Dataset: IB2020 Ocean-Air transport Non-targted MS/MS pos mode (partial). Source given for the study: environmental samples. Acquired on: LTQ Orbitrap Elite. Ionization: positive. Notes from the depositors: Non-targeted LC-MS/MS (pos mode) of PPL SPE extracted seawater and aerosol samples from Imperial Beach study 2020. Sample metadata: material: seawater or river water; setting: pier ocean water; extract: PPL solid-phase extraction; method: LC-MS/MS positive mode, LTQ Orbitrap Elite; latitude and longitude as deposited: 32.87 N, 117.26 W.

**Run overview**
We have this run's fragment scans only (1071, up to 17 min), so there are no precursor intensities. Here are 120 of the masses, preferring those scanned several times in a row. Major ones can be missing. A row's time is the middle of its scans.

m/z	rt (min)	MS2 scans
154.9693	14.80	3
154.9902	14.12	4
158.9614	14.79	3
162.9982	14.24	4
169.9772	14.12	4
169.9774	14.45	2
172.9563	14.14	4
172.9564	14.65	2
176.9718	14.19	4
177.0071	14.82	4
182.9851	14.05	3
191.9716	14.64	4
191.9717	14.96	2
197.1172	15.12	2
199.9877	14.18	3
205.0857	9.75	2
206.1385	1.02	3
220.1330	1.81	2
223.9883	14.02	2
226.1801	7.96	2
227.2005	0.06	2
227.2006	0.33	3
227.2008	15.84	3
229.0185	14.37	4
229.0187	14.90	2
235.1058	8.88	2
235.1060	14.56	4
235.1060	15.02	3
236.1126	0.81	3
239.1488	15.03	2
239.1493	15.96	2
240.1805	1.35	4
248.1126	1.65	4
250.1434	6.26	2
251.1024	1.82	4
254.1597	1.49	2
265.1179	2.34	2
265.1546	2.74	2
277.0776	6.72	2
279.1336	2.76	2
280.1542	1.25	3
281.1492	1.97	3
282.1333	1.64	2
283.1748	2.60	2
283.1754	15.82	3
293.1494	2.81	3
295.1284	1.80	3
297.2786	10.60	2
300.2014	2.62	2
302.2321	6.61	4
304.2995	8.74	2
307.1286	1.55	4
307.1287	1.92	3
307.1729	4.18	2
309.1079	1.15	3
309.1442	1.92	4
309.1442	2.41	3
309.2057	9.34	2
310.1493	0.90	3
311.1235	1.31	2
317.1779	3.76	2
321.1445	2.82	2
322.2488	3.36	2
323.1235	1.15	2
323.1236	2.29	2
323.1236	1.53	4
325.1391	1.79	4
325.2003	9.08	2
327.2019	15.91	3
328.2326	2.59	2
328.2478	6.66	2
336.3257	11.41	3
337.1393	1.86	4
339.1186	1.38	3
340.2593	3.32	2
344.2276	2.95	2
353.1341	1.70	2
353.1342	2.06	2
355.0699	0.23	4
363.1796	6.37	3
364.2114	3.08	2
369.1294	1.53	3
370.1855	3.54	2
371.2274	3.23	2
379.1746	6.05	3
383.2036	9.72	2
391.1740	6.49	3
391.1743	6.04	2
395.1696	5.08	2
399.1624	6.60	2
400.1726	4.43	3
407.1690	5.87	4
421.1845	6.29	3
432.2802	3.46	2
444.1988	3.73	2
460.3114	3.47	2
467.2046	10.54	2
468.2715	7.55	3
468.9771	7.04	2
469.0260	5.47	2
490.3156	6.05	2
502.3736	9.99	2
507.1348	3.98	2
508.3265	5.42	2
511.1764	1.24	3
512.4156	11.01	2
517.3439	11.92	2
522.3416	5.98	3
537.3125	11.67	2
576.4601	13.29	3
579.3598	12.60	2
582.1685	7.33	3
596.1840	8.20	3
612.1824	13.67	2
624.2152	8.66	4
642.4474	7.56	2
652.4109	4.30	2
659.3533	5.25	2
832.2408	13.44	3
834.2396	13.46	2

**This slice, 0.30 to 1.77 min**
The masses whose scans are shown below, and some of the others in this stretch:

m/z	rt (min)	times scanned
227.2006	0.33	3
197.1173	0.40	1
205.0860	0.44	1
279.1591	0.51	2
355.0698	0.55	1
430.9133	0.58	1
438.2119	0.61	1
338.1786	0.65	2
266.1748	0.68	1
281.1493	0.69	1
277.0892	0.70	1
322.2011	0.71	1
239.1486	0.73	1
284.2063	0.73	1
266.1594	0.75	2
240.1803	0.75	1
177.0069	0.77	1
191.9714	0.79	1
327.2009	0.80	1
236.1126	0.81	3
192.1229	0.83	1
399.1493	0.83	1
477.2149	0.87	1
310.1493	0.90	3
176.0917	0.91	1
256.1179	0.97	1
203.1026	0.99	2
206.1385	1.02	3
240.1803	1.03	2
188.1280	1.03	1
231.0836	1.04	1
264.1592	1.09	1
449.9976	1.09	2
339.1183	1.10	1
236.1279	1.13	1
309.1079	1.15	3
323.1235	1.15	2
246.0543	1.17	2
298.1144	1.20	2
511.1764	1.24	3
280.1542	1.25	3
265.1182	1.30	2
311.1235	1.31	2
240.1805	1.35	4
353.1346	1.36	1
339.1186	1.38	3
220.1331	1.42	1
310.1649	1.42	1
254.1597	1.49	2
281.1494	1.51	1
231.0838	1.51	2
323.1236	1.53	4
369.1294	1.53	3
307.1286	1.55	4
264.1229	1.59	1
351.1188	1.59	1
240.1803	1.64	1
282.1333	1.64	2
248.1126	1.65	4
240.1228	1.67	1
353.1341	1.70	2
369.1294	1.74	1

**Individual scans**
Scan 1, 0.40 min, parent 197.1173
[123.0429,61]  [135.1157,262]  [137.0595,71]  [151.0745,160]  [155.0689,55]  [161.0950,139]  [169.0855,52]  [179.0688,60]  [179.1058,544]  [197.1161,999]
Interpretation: [M+H]+ of C11H16O3; best candidate, uncertain: Loliolide, CC1(C)CC(O)CC2(C)OC(=O)C=C12. Estimated probability 0.59.
Candidates for C11H16O3 [M+H]+, with the chance of each: Loliolide, CC1(C)CC(O)CC2(C)OC(=O)C=C12 (0.59); other (0.41)
Fragment ions: 123.0429 = C7H7O2+ (C4H10O lost); 135.1157 = C10H15+ (CH2O3 lost); 137.0595 = C8H9O2+ (C3H8O lost); 151.0745 = C9H11O2+ (C2H6O lost); 155.0689 = C8H11O3+ (C3H6 lost); 161.0950 = C11H13O+ (2 H2O lost); 169.0855 = C9H13O3+ (C2H4 lost); 179.1058 = C11H15O2+ (H2O lost); 197.1161 = precursor

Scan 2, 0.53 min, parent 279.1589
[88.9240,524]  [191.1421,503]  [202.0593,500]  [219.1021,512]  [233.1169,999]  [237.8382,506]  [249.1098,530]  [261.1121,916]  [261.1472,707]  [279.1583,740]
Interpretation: C16H23O4+; most likely C16H22O4 as [M+H]+. No structure assigned.

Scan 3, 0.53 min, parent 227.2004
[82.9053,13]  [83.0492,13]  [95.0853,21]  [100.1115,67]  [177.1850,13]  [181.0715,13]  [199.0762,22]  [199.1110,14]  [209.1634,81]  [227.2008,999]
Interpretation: Best ion formula, uncertain: C14H27O2+. The call may need more than this one scan.

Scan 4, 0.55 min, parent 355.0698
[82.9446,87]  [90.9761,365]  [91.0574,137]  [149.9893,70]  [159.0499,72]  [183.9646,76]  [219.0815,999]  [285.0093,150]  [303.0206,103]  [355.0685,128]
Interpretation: Reads as inorganic or metal-containing ion. A better scan would help confirm this. Estimated probability 0.78.

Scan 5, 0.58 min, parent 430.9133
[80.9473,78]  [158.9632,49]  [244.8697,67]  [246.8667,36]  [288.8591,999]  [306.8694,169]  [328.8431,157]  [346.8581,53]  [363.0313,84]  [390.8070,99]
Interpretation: Reads as salt cluster ion. A better scan would help confirm this. Estimated probability 0.78.

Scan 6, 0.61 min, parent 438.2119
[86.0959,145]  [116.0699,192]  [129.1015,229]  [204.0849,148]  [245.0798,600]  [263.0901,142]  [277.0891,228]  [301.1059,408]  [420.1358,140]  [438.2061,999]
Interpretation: Small ions: 129.1015 C6H13N2O+, 116.0699 C5H10NO2+, 86.0959 C5H12N+. Often a marker: 86.0959 (leucine or isoleucine immonium); isomers are possible.

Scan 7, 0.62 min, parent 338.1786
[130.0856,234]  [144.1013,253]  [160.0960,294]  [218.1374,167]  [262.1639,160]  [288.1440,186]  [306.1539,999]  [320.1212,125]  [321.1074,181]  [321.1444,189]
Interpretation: Small ions: 160.0960 C7H14NO3+, 144.1013 C7H14NO2+, 130.0856 C6H12NO2+.

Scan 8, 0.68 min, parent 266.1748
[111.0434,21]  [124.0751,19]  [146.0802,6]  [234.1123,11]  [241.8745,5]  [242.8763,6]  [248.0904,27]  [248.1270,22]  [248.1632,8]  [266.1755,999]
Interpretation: Losses from the precursor: H2O to 248.1632. Small ions: 146.0802 C6H12NO3+, 124.0751 C7H10NO+, 111.0434 C6H7O2+.

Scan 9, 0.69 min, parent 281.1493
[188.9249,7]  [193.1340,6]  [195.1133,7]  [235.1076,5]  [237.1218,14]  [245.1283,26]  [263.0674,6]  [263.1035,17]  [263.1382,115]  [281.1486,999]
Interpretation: Best ion formula, uncertain: C14H21N2O4+. A better scan would help confirm this. Estimated probability 0.78.
Fragment ions: 235.1076 = C12H15N2O3+ (C2H6O lost); 237.1218 = C12H17N2O3+ (C2H4O lost); 245.1283 = C14H17N2O2+ (2 H2O lost); 263.1382 = C14H19N2O3+ (H2O lost); 281.1486 = precursor

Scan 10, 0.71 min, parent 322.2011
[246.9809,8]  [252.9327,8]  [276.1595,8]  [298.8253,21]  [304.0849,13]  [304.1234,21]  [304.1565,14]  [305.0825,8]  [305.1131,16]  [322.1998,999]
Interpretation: Best ion formula, uncertain: C18H28NO4+.

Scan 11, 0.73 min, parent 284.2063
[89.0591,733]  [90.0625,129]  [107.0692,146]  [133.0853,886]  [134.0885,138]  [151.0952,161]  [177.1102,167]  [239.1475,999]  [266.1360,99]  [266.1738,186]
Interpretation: [M+NH4]+ of C12H26O6; best candidate, uncertain: 3,6,9,12,15-Pentaoxaheptadecan-1-ol, CCOCCOCCOCCOCCOCCO. Estimated probability 0.53.
Candidates for C12H26O6 [M+NH4]+, with the chance of each: 3,6,9,12,15-Pentaoxaheptadecan-1-ol, CCOCCOCCOCCOCCOCCO (0.53); other (0.47)
Fragment ions: 89.0591 = C4H9O2+; 107.0692 = C4H11O3+; 133.0853 = C6H13O3+; 151.0952 = C6H15O4+; 239.1475 = C10H23O6+ (C2H7N lost)

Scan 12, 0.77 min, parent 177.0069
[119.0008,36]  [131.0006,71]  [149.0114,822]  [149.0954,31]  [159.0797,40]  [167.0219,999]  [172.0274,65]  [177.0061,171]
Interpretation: Reads as metal adduct ion. Estimated probability 0.89.

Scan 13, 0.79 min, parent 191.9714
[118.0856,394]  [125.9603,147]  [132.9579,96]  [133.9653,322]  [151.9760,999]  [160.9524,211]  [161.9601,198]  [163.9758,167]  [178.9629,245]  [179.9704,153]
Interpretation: Reads as inorganic or metal-containing ion. Estimated probability 0.80.

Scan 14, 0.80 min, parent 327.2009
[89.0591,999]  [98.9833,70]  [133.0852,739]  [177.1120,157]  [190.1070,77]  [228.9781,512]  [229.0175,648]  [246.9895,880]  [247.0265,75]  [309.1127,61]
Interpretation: Best ion formula, uncertain: C14H31O8+. A better scan would help confirm this.

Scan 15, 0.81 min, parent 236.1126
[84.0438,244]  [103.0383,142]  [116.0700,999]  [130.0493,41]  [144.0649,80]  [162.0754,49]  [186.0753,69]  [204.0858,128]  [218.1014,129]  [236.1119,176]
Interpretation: C9H18NO6+; most likely C9H17NO6 as [M+H]+. No structure assigned. Estimated probability 0.99.
Candidates for C9H17NO6 [M+H]+, with the chance of each: COC(=O)CCC(N)C(=O)OCC(O)CO (in silico) (0.14); other (0.86)
Fragment ions: 84.0438 = C4H6NO+; 103.0383 = C4H7O3+; 116.0700 = C5H10NO2+; 130.0493 = C5H8NO3+; 144.0649 = C6H10NO3+ (C3H8O3 lost); 162.0754 = C6H12NO4+ (C3H6O2 lost); 186.0753 = C8H12NO4+; 204.0858 = C8H14NO5+ (CH4O lost); 218.1014 = C9H16NO5+ (H2O lost); 236.1119 = precursor

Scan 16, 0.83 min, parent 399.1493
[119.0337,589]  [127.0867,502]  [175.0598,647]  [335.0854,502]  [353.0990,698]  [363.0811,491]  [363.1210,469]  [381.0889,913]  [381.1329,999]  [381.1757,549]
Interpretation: Small ions: 119.0337 C4H7O4+.

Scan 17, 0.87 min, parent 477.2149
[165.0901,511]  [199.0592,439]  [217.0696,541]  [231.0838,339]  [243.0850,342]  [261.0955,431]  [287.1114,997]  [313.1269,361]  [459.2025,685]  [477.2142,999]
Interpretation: Candidate ion formulas, none certain: C22H37O9S+ 0.46. Losses from the precursor: H2O to 459.2025.

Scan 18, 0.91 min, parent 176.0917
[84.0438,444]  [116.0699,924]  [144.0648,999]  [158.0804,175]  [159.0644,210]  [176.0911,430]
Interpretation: [M+H]+ of C7H13NO4; best candidate, uncertain: dimethyl 2-aminopentanedioate, COC(=O)CCC(N)C(=O)OC. Estimated probability 0.70.
Candidates for C7H13NO4 [M+H]+, with the chance of each: dimethyl 2-aminopentanedioate, COC(=O)CCC(N)C(=O)OC (0.70); other (0.30)
Fragment ions: 84.0438 = C4H6NO+ (C3H8O3 lost); 116.0699 = C5H10NO2+ (C2H4O2 lost); 144.0648 = C6H10NO3+ (CH4O lost); 158.0804 = C7H12NO3+ (H2O lost); 159.0644 = C7H11O4+ (NH3 lost); 176.0911 = precursor

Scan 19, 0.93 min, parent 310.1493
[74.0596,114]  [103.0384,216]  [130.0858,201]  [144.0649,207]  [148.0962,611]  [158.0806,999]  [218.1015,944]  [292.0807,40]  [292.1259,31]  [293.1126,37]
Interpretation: C12H24NO8+; most likely C12H23NO8 as [M+H]+. No structure assigned. Estimated probability 0.91.
Candidates for C12H23NO8 [M+H]+, with the chance of each: COC1OC(CC2(CO)NCC(O)C2O)C(O)C(O)C1O (0.07); COC1OC(CN2CC(O)C(O)C2CO)C(O)C(O)C1O (0.05); other (0.88)
Fragment ions: 74.0596 = C3H8NO+; 103.0384 = C4H7O3+; 130.0858 = C6H12NO2+; 144.0649 = C6H10NO3+; 148.0962 = C6H14NO3+; 158.0806 = C7H12NO3+; 218.1015 = C9H16NO5+ (C3H8O3 lost)

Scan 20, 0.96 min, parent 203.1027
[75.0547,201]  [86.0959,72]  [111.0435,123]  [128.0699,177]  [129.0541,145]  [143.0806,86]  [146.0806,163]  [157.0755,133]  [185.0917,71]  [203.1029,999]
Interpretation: Best ion formula, uncertain: C8H15N2O4+. Estimated probability 0.77.
Fragment ions: 75.0547 = C2H7N2O+; 86.0959 = C5H12N+; 111.0435 = C6H7O2+ (C2H8N2O2 lost); 128.0699 = C6H10NO2+ (C2H5NO2 lost); 129.0541 = C6H9O3+ (C2H6N2O lost); 143.0806 = C6H11N2O2+ (C2H4O2 lost); 146.0806 = C6H12NO3+ (C2H3NO lost); 185.0917 = C8H13N2O3+ (H2O lost); 203.1029 = precursor

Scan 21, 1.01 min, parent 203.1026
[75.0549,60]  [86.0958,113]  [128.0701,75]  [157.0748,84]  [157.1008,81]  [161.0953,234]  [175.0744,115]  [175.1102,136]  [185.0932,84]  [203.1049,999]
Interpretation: Losses from the precursor: C2H5NO2 to 128.0701. Small ions: 128.0701 C6H10NO2+, 86.0958 C5H12N+, 75.0549 C2H7N2O+. Often a marker: 86.0958 (leucine or isoleucine immonium); isomers are possible.

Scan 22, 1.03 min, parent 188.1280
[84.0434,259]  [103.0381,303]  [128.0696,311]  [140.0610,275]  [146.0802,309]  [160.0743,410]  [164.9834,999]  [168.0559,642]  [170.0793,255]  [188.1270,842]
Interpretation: Best ion formula, uncertain: C9H18NO3+.

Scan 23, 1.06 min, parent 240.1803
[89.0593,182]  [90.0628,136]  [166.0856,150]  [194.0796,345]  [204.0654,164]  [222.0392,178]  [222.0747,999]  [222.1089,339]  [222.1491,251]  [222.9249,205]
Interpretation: Ion formula C10H26NO5+; adduct and structure open. A better scan would help confirm this.

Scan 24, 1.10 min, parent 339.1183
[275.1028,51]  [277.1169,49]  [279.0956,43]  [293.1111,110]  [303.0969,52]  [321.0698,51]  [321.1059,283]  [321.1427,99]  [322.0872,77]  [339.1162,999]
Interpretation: C15H19N2O7+; most likely C15H18N2O7 as [M+H]+. No structure assigned. Estimated probability 0.85.
Fragment ions: 277.1169 = C14H17N2O4+ (CH2O3 lost); 279.0956 = C13H15N2O5+ (C2H4O2 lost); 293.1111 = C14H17N2O5+ (CH2O2 lost); 303.0969 = C15H15N2O5+ (2 H2O lost); 321.1059 = C15H17N2O6+ (H2O lost); 339.1162 = precursor

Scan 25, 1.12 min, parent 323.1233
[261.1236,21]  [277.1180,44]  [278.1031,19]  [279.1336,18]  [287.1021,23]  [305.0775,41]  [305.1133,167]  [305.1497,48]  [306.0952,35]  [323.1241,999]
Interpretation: Ion formula C15H19N2O6+; adduct and structure open.

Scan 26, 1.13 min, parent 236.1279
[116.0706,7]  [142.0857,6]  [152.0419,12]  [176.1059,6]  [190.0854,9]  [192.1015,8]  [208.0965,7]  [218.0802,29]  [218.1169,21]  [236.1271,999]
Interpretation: Best ion formula, uncertain: C13H18NO3+. Estimated probability 0.61.
Fragment ions: 116.0706 = C5H10NO2+; 142.0857 = C7H12NO2+ (C6H6O lost); 176.1059 = C11H14NO+ (C2H4O2 lost); 190.0854 = C11H12NO2+ (C2H6O lost); 192.1015 = C11H14NO2+ (C2H4O lost); 208.0965 = C11H14NO3+ (C2H4 lost); 218.1169 = C13H16NO2+ (H2O lost); 236.1271 = precursor

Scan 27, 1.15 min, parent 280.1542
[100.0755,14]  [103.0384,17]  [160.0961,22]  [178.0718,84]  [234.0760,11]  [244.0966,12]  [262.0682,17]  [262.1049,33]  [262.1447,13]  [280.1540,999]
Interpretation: Best ion formula, uncertain: C15H22NO4+. A better scan would help confirm this.

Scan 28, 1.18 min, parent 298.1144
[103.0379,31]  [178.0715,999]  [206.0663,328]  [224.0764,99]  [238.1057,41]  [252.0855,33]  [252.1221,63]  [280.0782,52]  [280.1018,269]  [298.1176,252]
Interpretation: Ion formula C11H16N5O5+; adduct and structure open. Estimated probability 1.00.
Fragment ions: 178.0715 = C7H8N5O+; 206.0663 = C8H8N5O2+ (C3H8O3 lost); 224.0764 = C8H10N5O3+ (C3H6O2 lost); 280.1018 = C11H14N5O4+ (H2O lost)

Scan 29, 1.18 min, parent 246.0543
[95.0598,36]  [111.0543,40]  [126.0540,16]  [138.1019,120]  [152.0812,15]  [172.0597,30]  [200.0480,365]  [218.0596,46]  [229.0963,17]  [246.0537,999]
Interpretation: Candidate ion formulas, none certain: C8H12N3O4S+ 0.96. The first would be C8H11N3O4S as [M+H]+. Under C8H12N3O4S+: assigned product ions: 200.0480 C7H10N3O2S+, 172.0597 C7H10NO4+, 152.0812 C7H10N3O+, 138.1019 C7H12N3+, 126.0540 C6H8NO2+, 111.0543 C5H7N2O+, 95.0598 C5H7N2+. Losses from the precursor: CO to 218.0596, CH2O2 to 200.0480.

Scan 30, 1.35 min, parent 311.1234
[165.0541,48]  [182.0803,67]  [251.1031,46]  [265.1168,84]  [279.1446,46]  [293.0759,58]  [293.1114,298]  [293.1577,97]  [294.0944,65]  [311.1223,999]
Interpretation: [M+H]+ of C14H18N2O6; a weak lead is NC(=O)CCC(NC(Cc1ccc(O)cc1)C(=O)O)C(=O)O or something close to it. Estimated probability 0.55.
Candidates for C14H18N2O6 [M+H]+, with the chance of each: NC(=O)CCC(NC(Cc1ccc(O)cc1)C(=O)O)C(=O)O (0.37); Glutamyltyrosine, NC(CCC(=O)NC(Cc1ccc(O)cc1)C(=O)O)C(=O)O (0.03); other (0.60)
Fragment ions: 165.0541 = C9H9O3+; 182.0803 = C9H12NO3+; 265.1168 = C13H17N2O4+ (CH2O2 lost); 293.1114 = C14H17N2O5+ (H2O lost); 311.1223 = precursor

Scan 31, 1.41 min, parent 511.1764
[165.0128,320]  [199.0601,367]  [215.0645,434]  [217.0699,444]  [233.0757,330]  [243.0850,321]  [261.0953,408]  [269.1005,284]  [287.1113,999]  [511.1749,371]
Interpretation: Unassigned.

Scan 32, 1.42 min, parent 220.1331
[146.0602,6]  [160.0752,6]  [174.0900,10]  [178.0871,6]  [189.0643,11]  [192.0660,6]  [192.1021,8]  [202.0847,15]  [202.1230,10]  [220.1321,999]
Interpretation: Ion formula C13H18NO2+; adduct and structure open. A better scan would help confirm this.

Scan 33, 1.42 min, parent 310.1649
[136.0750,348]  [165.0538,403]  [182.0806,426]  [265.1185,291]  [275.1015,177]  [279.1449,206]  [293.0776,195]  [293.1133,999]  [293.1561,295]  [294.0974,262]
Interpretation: Best ion formula, uncertain: C16H24NO5+. Much of the strong signal is not assigned to this ion.

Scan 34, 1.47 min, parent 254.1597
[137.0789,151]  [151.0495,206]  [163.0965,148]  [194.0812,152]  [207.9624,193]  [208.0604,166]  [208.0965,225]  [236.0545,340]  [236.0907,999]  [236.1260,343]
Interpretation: Ion formula C10H24NO6+; adduct and structure open. A better scan would help confirm this.

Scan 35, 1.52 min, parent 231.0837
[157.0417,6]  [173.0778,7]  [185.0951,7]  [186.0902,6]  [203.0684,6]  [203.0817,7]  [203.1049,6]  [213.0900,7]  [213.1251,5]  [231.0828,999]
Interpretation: Best ion formula, uncertain: C8H16NaO6+. A better scan would help confirm this.

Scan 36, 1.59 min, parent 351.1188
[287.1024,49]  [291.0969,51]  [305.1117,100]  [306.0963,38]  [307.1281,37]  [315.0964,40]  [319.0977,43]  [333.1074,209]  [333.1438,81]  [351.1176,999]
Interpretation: Best ion formula, uncertain: C16H19N2O7+. Another ion of the same compound would help confirm this. Estimated probability 0.89.
Fragment ions: 291.0969 = C14H15N2O5+ (C2H4O2 lost); 305.1117 = C15H17N2O5+ (CH2O2 lost); 306.0963 = C15H16NO6+ (CH3NO lost); 307.1281 = C15H19N2O5+ (CO2 lost); 315.0964 = C16H15N2O5+ (2 H2O lost); 333.1074 = C16H17N2O6+ (H2O lost); 351.1176 = precursor

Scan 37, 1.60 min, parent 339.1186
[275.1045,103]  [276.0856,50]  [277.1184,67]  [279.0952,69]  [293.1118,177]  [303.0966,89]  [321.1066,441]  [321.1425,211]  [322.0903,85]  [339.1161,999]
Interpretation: C15H19N2O7+; most likely C15H18N2O7 as [M+H]+. No structure assigned. Estimated probability 0.85.
Fragment ions: 276.0856 = C14H14NO5+ (CH5NO2 lost); 293.1118 = C14H17N2O5+ (CH2O2 lost); 303.0966 = C15H15N2O5+ (2 H2O lost); 321.1066 = C15H17N2O6+ (H2O lost); 322.0903 = C15H16NO7+ (NH3 lost); 339.1161 = precursor

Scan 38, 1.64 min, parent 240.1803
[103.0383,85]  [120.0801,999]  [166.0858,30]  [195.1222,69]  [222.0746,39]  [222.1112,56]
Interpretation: Ion formula C10H26NO5+; adduct and structure open. Estimated probability 0.97. Class: Organooxygen compounds. A better scan would help confirm this.
Fragment ions: 103.0383 = C4H7O3+; 195.1222 = C8H19O5+ (C2H7N lost)

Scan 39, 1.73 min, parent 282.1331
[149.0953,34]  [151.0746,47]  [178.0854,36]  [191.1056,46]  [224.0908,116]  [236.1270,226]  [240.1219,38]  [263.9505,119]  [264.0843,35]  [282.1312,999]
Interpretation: C14H20NO5+; most likely C14H19NO5 as [M+H]+. No structure assigned. Estimated probability 0.87.
Fragment ions: 149.0953 = C10H13O+; 151.0746 = C9H11O2+; 178.0854 = C10H12NO2+; 191.1056 = C12H15O2+ (C2H5NO3 lost); 224.0908 = C11H14NO4+ (C3H6O lost); 236.1270 = C13H18NO3+ (CH2O2 lost); 240.1219 = C12H18NO4+ (C2H2O lost); 282.1312 = precursor

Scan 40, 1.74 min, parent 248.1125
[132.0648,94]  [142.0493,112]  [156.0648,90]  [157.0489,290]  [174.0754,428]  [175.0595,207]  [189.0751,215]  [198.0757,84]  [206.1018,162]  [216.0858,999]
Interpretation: C10H18NO6+; most likely C10H17NO6 as [M+H]+. No structure assigned. Estimated probability 0.85. Class: Carboxylic acids and derivatives.
Fragment ions: 132.0648 = C5H10NO3+; 142.0493 = C6H8NO3+; 156.0648 = C7H10NO3+ (C3H8O3 lost); 157.0489 = C7H9O4+ (C3H9NO2 lost); 174.0754 = C7H12NO4+ (C3H6O2 lost); 175.0595 = C7H11O5+ (C3H7NO lost); 189.0751 = C8H13O5+ (C2H5NO lost); 198.0757 = C9H12NO4+; 206.1018 = C8H16NO5+ (C2H2O lost); 216.0858 = C9H14NO5+ (CH4O lost)

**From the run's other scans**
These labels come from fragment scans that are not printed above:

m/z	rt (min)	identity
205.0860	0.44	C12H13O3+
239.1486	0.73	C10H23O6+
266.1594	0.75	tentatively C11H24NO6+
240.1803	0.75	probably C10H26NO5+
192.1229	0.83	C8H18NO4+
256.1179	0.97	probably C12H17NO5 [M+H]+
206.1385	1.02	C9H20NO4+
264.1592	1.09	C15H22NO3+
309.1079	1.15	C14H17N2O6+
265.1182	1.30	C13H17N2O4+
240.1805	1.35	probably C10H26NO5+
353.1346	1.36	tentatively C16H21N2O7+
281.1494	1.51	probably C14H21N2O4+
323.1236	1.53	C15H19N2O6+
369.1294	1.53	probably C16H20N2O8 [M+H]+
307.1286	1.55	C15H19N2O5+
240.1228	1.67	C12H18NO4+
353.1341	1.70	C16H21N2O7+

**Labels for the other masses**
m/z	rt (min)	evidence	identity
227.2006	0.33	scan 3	tentatively C14H27O2+
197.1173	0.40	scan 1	tentatively Loliolide, C11H16O3 [M+H]+
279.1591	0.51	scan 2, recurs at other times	probably C16H22O4 [M+H]+ (perhaps background, or a peak's tail)
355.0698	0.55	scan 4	probably an inorganic or metal-containing ion
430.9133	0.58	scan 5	probably a salt cluster ion
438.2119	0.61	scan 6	no label
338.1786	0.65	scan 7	no label
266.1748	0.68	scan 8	no label
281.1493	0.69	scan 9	tentatively C14H21N2O4+
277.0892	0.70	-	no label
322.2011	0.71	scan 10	tentatively C18H28NO4+
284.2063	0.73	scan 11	tentatively 3,6,9,12,15-Pentaoxaheptadecan-1-ol, C12H26O6 [M+NH4]+, usually a lab contaminant
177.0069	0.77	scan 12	probably a metal adduct ion
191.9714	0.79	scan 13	probably an inorganic or metal-containing ion
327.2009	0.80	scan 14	tentatively C14H31O8+
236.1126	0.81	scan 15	probably C9H17NO6 [M+H]+
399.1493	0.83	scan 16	no label
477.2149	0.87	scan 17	no label
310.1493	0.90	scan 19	probably C12H23NO8 [M+H]+
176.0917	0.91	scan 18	tentatively dimethyl 2-aminopentanedioate, C7H13NO4 [M+H]+
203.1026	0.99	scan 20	tentatively C8H15N2O4+
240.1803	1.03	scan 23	probably C10H26NO5+
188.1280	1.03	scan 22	tentatively C9H18NO3+
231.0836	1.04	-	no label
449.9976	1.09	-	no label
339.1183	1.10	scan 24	probably C15H18N2O7 [M+H]+
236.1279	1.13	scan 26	tentatively C13H18NO3+
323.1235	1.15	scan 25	probably C15H19N2O6+
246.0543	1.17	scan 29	no label
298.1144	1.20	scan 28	C11H16N5O5+
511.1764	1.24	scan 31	no label
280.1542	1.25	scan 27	tentatively C15H22NO4+
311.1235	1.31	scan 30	tentatively NC(=O)CCC(NC(Cc1ccc(O)cc1)C(=O)O)C(=O)O or an isomer, C14H18N2O6 [M+H]+
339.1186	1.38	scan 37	probably C15H18N2O7 [M+H]+
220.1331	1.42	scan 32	probably C13H18NO2+
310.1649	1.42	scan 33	tentatively C16H24NO5+ (the spectrum may be mixed)
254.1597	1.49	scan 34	probably C10H24NO6+
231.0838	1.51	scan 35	tentatively C8H16NaO6+
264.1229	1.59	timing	probably [M+H-H2O]+ of the molecule that gives 282.1333 (C14H19NO5)
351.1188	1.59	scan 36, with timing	probably [M+H-H2O]+ of the molecule that gives 369.1294 (C16H20N2O8)
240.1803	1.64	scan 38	probably C10H26NO5+, in a PEG-type series, so probably a contaminant
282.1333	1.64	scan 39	probably C14H19NO5 [M+H]+
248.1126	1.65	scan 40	probably C10H17NO6 [M+H]+
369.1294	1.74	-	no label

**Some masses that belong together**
- At 1.53 min, 2 masses probably come from one molecule, C16H20N2O8: 369.1294 [M+H]+ and 351.1188 [M+H-H2O]+.
- At 1.64 min, 2 masses probably come from one molecule, C14H19NO5: 282.1333 [M+H]+ and 264.1229 [M+H-H2O]+.